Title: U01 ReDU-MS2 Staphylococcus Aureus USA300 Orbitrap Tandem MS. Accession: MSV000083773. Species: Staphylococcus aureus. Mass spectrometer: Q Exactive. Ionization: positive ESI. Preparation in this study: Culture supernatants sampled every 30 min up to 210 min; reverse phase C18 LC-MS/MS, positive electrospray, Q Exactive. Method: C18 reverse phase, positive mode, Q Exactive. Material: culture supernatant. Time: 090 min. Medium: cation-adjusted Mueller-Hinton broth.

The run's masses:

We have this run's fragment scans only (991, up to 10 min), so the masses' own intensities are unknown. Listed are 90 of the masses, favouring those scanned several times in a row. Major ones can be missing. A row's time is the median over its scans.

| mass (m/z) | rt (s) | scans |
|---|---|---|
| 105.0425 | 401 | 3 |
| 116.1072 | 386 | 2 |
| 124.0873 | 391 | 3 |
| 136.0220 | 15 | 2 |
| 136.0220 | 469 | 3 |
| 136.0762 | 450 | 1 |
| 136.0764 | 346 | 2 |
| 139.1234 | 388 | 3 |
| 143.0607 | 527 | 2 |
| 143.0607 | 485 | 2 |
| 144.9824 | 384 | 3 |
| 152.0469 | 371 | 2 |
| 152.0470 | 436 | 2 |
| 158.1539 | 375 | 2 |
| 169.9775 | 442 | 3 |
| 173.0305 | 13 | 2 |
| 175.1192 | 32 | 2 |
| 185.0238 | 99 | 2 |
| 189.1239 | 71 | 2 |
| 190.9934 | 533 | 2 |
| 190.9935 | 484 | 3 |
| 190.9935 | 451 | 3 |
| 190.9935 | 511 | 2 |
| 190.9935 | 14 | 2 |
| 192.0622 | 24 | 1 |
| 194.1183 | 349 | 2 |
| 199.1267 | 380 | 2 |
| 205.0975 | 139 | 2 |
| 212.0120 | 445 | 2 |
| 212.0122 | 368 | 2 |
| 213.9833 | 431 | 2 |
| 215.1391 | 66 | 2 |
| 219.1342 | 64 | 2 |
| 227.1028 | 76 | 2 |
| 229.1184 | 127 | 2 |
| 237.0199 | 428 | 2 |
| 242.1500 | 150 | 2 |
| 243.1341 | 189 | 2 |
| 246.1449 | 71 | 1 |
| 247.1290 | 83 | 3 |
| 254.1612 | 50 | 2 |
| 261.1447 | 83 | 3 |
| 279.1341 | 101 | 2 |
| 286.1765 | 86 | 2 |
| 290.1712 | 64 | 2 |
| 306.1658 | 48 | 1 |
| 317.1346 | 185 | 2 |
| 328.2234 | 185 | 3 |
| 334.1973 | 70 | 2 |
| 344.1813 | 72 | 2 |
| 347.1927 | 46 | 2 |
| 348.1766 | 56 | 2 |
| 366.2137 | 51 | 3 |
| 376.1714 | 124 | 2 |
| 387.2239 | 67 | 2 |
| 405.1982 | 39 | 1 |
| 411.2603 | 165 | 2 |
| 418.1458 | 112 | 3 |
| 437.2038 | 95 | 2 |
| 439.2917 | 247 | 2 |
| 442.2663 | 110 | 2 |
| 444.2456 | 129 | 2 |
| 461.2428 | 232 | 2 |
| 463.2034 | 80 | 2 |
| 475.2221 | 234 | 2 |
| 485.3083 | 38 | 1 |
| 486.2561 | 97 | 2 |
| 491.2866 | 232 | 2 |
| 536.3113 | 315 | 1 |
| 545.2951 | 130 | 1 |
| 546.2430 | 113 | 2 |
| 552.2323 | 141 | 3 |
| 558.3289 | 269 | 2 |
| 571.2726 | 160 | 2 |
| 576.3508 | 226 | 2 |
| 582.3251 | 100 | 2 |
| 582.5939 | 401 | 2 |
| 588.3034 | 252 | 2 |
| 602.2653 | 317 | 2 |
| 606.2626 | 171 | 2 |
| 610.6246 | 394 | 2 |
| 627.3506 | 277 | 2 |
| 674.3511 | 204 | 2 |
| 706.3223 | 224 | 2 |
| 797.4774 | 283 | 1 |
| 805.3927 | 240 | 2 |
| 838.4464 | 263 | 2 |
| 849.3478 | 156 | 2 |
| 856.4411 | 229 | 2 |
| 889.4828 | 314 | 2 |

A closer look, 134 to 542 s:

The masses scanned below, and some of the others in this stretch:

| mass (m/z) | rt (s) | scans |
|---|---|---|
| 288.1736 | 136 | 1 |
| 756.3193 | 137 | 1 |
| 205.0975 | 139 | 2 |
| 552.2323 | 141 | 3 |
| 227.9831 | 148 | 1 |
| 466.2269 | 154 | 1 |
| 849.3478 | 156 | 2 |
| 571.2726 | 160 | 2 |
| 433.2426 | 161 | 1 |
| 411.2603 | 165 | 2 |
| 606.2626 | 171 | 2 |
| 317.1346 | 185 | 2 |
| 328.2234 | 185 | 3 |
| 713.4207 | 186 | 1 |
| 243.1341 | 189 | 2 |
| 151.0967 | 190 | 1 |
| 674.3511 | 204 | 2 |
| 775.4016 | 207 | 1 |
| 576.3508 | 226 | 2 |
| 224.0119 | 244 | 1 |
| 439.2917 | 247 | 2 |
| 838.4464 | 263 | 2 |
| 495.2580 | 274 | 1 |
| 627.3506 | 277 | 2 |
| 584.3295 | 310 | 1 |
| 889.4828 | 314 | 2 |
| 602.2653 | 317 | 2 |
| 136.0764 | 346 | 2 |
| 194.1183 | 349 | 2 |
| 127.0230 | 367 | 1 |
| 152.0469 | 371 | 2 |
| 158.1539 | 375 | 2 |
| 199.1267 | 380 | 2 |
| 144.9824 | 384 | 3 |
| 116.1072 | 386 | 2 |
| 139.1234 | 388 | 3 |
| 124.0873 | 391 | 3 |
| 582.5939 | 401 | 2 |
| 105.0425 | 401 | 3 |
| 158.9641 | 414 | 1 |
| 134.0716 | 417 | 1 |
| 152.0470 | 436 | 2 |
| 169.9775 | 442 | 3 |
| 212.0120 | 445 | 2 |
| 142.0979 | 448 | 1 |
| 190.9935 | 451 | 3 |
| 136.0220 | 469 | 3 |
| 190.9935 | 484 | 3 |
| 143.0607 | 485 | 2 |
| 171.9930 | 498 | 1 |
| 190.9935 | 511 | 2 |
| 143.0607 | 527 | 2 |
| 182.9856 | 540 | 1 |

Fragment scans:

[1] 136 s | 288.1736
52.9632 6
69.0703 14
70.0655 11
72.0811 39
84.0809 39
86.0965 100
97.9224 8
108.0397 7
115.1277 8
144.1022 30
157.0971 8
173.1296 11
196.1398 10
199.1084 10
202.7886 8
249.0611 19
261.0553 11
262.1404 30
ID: Fragments with one fitting formula: 144.1022 C7H14NO2+, 86.0965 C5H12N+, 84.0809 C5H10N+, 72.0811 C4H10N+, 69.0703 C5H9+. No confident formula. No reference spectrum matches.

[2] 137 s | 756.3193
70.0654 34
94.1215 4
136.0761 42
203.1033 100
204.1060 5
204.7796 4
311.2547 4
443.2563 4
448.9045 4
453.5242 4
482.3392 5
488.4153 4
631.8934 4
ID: Fragments with one fitting formula: 136.0761 C8H10NO+, 70.0654 C4H8N+. No confident formula. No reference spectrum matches.

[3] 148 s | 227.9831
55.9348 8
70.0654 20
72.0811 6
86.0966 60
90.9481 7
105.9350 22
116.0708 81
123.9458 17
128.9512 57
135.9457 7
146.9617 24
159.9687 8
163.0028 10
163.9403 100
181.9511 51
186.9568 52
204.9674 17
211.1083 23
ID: Likely inorganic or metal-containing ion.

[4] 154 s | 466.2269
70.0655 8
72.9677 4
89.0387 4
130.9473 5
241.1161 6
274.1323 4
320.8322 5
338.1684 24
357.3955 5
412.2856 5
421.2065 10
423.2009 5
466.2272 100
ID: Neutral losses: CH3NO to 421.2065. Assigned product ions: 421.2065 C18H30N4NaO6+, 241.1161 C9H18N2NaO4+, 89.0387 C7H5+, 70.0655 C4H8N+. Ion formula probably C19H33N5NaO7+.

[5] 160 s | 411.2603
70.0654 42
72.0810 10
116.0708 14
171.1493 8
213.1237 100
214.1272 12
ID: Likely CC(C)C(N)C(=O)NC(C(=O)N1CCCC1C(=O)N1CCCC1C(=O)O)C(C)C or a close isomer (C20H34N4O5, [M+H]+). Class: Polypeptides.

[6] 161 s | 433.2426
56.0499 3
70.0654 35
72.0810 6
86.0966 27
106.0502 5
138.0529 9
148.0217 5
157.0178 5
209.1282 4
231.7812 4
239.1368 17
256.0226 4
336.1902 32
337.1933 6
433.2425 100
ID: Appears at about the same time as scan 5, and together they fit one molecule, C20H34N4O5, as [M+H]+ there and [M+Na]+ here. So this ion is probably C20H34N4NaO5+.
Ranked candidates for C20H34N4O5 [M+Na]+:
CC(C)C(N)C(=O)NC(C(=O)N1CCCC1C(=O)N1CCCC1C(=O)O)C(C)C, p=34%
something else, p=66%

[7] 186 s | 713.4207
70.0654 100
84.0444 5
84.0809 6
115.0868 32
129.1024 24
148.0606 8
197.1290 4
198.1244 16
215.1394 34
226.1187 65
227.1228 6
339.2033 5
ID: Assigned ions: 226.1187 C10H16N3O3+, 215.1394 C10H19N2O3+, 70.0654 C4H8N+. Ion C32H57N8O10+, likely [M+H]+ of C32H56N8O10; structure open.

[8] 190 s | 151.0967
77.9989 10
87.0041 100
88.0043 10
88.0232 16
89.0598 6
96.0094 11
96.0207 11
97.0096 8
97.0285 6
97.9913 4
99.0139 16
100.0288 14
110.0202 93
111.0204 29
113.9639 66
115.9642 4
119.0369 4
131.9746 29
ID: Ion formula probably C6H15O4+. Much of the strong signal is not assigned to this ion.

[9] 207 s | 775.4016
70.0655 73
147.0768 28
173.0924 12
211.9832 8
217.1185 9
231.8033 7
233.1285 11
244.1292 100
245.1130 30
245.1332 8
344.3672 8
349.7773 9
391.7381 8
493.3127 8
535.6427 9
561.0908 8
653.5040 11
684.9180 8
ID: Fragments with one fitting formula: 173.0924 C7H13N2O3+, 147.0768 C5H11N2O3+, 70.0655 C4H8N+. No confident formula. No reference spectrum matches.

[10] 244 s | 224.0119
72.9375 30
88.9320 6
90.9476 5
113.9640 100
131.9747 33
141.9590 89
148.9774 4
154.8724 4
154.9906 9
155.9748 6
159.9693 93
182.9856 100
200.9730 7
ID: Likely inorganic or metal-containing ion.

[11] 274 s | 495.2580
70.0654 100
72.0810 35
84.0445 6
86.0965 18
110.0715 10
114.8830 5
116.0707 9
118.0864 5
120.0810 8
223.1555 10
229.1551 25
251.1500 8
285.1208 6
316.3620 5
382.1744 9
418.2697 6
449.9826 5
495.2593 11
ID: Ion C25H36N4NaO5+, likely [M+Na]+ of C25H36N4O5; structure open. Class: Polypeptides. Another ion of the same compound would help confirm this.

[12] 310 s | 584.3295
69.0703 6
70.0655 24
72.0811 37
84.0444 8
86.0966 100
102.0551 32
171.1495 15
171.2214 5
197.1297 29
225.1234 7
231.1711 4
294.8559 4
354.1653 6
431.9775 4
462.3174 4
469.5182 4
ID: Ion C27H46N5O9+, likely [M+H]+ of C27H45N5O9; structure open.
Ranked candidates for C27H45N5O9 [M+H]+:
CCC(C)C(NC(=O)C1CCC(=O)N1)C(=O)NC(CCC(=O)O)C(=O)NC(C(=O)NC(C(=O)O)C(C)C)C(C)CC (in silico), p=15%
something else, p=85%

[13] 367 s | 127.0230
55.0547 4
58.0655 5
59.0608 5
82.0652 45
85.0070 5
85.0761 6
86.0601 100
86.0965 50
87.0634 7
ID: No confident formula. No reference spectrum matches.

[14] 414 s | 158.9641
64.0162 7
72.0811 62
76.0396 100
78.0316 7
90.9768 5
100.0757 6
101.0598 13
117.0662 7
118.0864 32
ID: No confident formula. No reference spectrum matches.

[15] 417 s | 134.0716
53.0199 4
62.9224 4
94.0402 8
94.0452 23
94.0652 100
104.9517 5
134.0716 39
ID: Ion formula probably C7H8N3+.

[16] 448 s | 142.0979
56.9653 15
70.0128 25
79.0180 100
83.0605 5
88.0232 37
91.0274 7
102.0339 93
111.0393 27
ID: Ion formula probably C6H12N3O+. This spectrum alone may not be enough to confirm it. Much of the strong signal is not assigned to this ion.

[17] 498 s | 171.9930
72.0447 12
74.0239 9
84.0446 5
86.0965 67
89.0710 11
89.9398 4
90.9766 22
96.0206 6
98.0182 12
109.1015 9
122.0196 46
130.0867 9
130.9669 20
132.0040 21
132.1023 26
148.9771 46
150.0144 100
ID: Fragments with one fitting formula: 74.0239 C2H4NO2+. No confident formula. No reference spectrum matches.

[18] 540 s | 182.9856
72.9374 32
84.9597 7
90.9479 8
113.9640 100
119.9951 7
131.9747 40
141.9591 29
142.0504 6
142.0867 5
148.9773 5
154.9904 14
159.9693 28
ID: Likely inorganic or metal-containing ion.

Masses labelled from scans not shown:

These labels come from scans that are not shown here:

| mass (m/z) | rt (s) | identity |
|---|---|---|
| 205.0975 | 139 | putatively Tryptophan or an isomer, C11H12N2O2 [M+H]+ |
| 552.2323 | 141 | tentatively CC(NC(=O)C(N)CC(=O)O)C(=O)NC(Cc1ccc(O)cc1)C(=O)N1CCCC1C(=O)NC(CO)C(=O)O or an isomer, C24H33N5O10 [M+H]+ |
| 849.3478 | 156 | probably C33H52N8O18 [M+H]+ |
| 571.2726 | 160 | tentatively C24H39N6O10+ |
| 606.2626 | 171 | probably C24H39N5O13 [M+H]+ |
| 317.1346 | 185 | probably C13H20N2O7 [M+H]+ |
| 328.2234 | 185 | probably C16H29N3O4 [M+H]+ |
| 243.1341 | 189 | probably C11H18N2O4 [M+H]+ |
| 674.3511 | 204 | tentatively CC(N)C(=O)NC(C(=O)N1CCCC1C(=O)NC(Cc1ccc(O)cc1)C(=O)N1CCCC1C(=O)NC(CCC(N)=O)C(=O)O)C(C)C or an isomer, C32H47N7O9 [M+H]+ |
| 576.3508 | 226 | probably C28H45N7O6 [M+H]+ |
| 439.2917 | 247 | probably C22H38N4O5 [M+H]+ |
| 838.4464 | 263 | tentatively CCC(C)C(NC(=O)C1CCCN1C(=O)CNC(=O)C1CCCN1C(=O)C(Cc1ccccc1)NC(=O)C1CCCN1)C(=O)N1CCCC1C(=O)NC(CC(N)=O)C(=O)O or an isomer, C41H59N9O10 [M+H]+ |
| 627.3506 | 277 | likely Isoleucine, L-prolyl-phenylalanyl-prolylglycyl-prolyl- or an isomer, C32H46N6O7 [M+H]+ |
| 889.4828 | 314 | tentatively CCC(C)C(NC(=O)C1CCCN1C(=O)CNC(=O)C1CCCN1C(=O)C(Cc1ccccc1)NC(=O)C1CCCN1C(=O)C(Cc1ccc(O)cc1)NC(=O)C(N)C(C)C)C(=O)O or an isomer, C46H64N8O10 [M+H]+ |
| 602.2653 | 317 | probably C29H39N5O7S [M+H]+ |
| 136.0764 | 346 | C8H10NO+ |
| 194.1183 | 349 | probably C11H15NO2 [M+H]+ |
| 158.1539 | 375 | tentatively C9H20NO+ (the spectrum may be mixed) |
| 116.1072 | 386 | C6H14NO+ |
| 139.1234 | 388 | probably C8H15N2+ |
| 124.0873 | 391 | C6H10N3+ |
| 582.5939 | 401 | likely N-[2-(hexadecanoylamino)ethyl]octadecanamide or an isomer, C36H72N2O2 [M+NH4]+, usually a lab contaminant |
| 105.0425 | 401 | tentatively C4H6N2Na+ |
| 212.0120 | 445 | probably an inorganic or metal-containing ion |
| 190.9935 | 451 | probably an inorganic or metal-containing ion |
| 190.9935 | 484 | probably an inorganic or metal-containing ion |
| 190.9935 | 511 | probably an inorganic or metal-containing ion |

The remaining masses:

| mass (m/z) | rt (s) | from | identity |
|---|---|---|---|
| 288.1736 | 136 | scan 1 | not assigned |
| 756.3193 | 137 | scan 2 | not assigned |
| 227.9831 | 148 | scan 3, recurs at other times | probably an inorganic or metal-containing ion (perhaps background, or a peak's tail) |
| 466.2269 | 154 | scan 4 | tentatively C19H33N5NaO7+ |
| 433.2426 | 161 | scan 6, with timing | probably [M+Na]+ of the molecule that gives 411.2603 (C20H34N4O5) |
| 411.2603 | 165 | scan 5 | likely CC(C)C(N)C(=O)NC(C(=O)N1CCCC1C(=O)N1CCCC1C(=O)O)C(C)C or an isomer, C20H34N4O5 [M+H]+ |
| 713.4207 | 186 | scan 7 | probably C32H56N8O10 [M+H]+ |
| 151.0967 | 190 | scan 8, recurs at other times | tentatively C6H15O4+ (the spectrum may be mixed) (perhaps background, or a peak's tail) |
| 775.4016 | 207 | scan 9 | not assigned |
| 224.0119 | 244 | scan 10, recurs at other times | probably an inorganic or metal-containing ion (perhaps background, or a peak's tail) |
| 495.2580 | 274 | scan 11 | probably C25H36N4O5 [M+Na]+ |
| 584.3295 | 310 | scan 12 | probably C27H45N5O9 [M+H]+ |
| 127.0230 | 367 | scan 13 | not assigned |
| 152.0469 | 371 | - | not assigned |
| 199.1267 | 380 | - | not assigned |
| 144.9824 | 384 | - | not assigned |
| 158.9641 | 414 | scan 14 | not assigned |
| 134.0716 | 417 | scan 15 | tentatively C7H8N3+ |
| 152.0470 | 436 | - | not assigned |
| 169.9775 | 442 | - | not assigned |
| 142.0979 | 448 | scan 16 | tentatively C6H12N3O+ (the spectrum may be mixed) |
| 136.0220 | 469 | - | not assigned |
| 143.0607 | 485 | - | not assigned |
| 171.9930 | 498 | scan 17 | not assigned |
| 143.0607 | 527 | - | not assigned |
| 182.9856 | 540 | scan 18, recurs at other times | probably an inorganic or metal-containing ion (perhaps background, or a peak's tail) |

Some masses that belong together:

- At 165 s, 2 masses probably come from one molecule, likely CC(C)C(N)C(=O)NC(C(=O)N1CCCC1C(=O)N1CCCC1C(=O)O)C(C)C or an isomer (C20H34N4O5): 411.2603 [M+H]+ and 433.2426 [M+Na]+.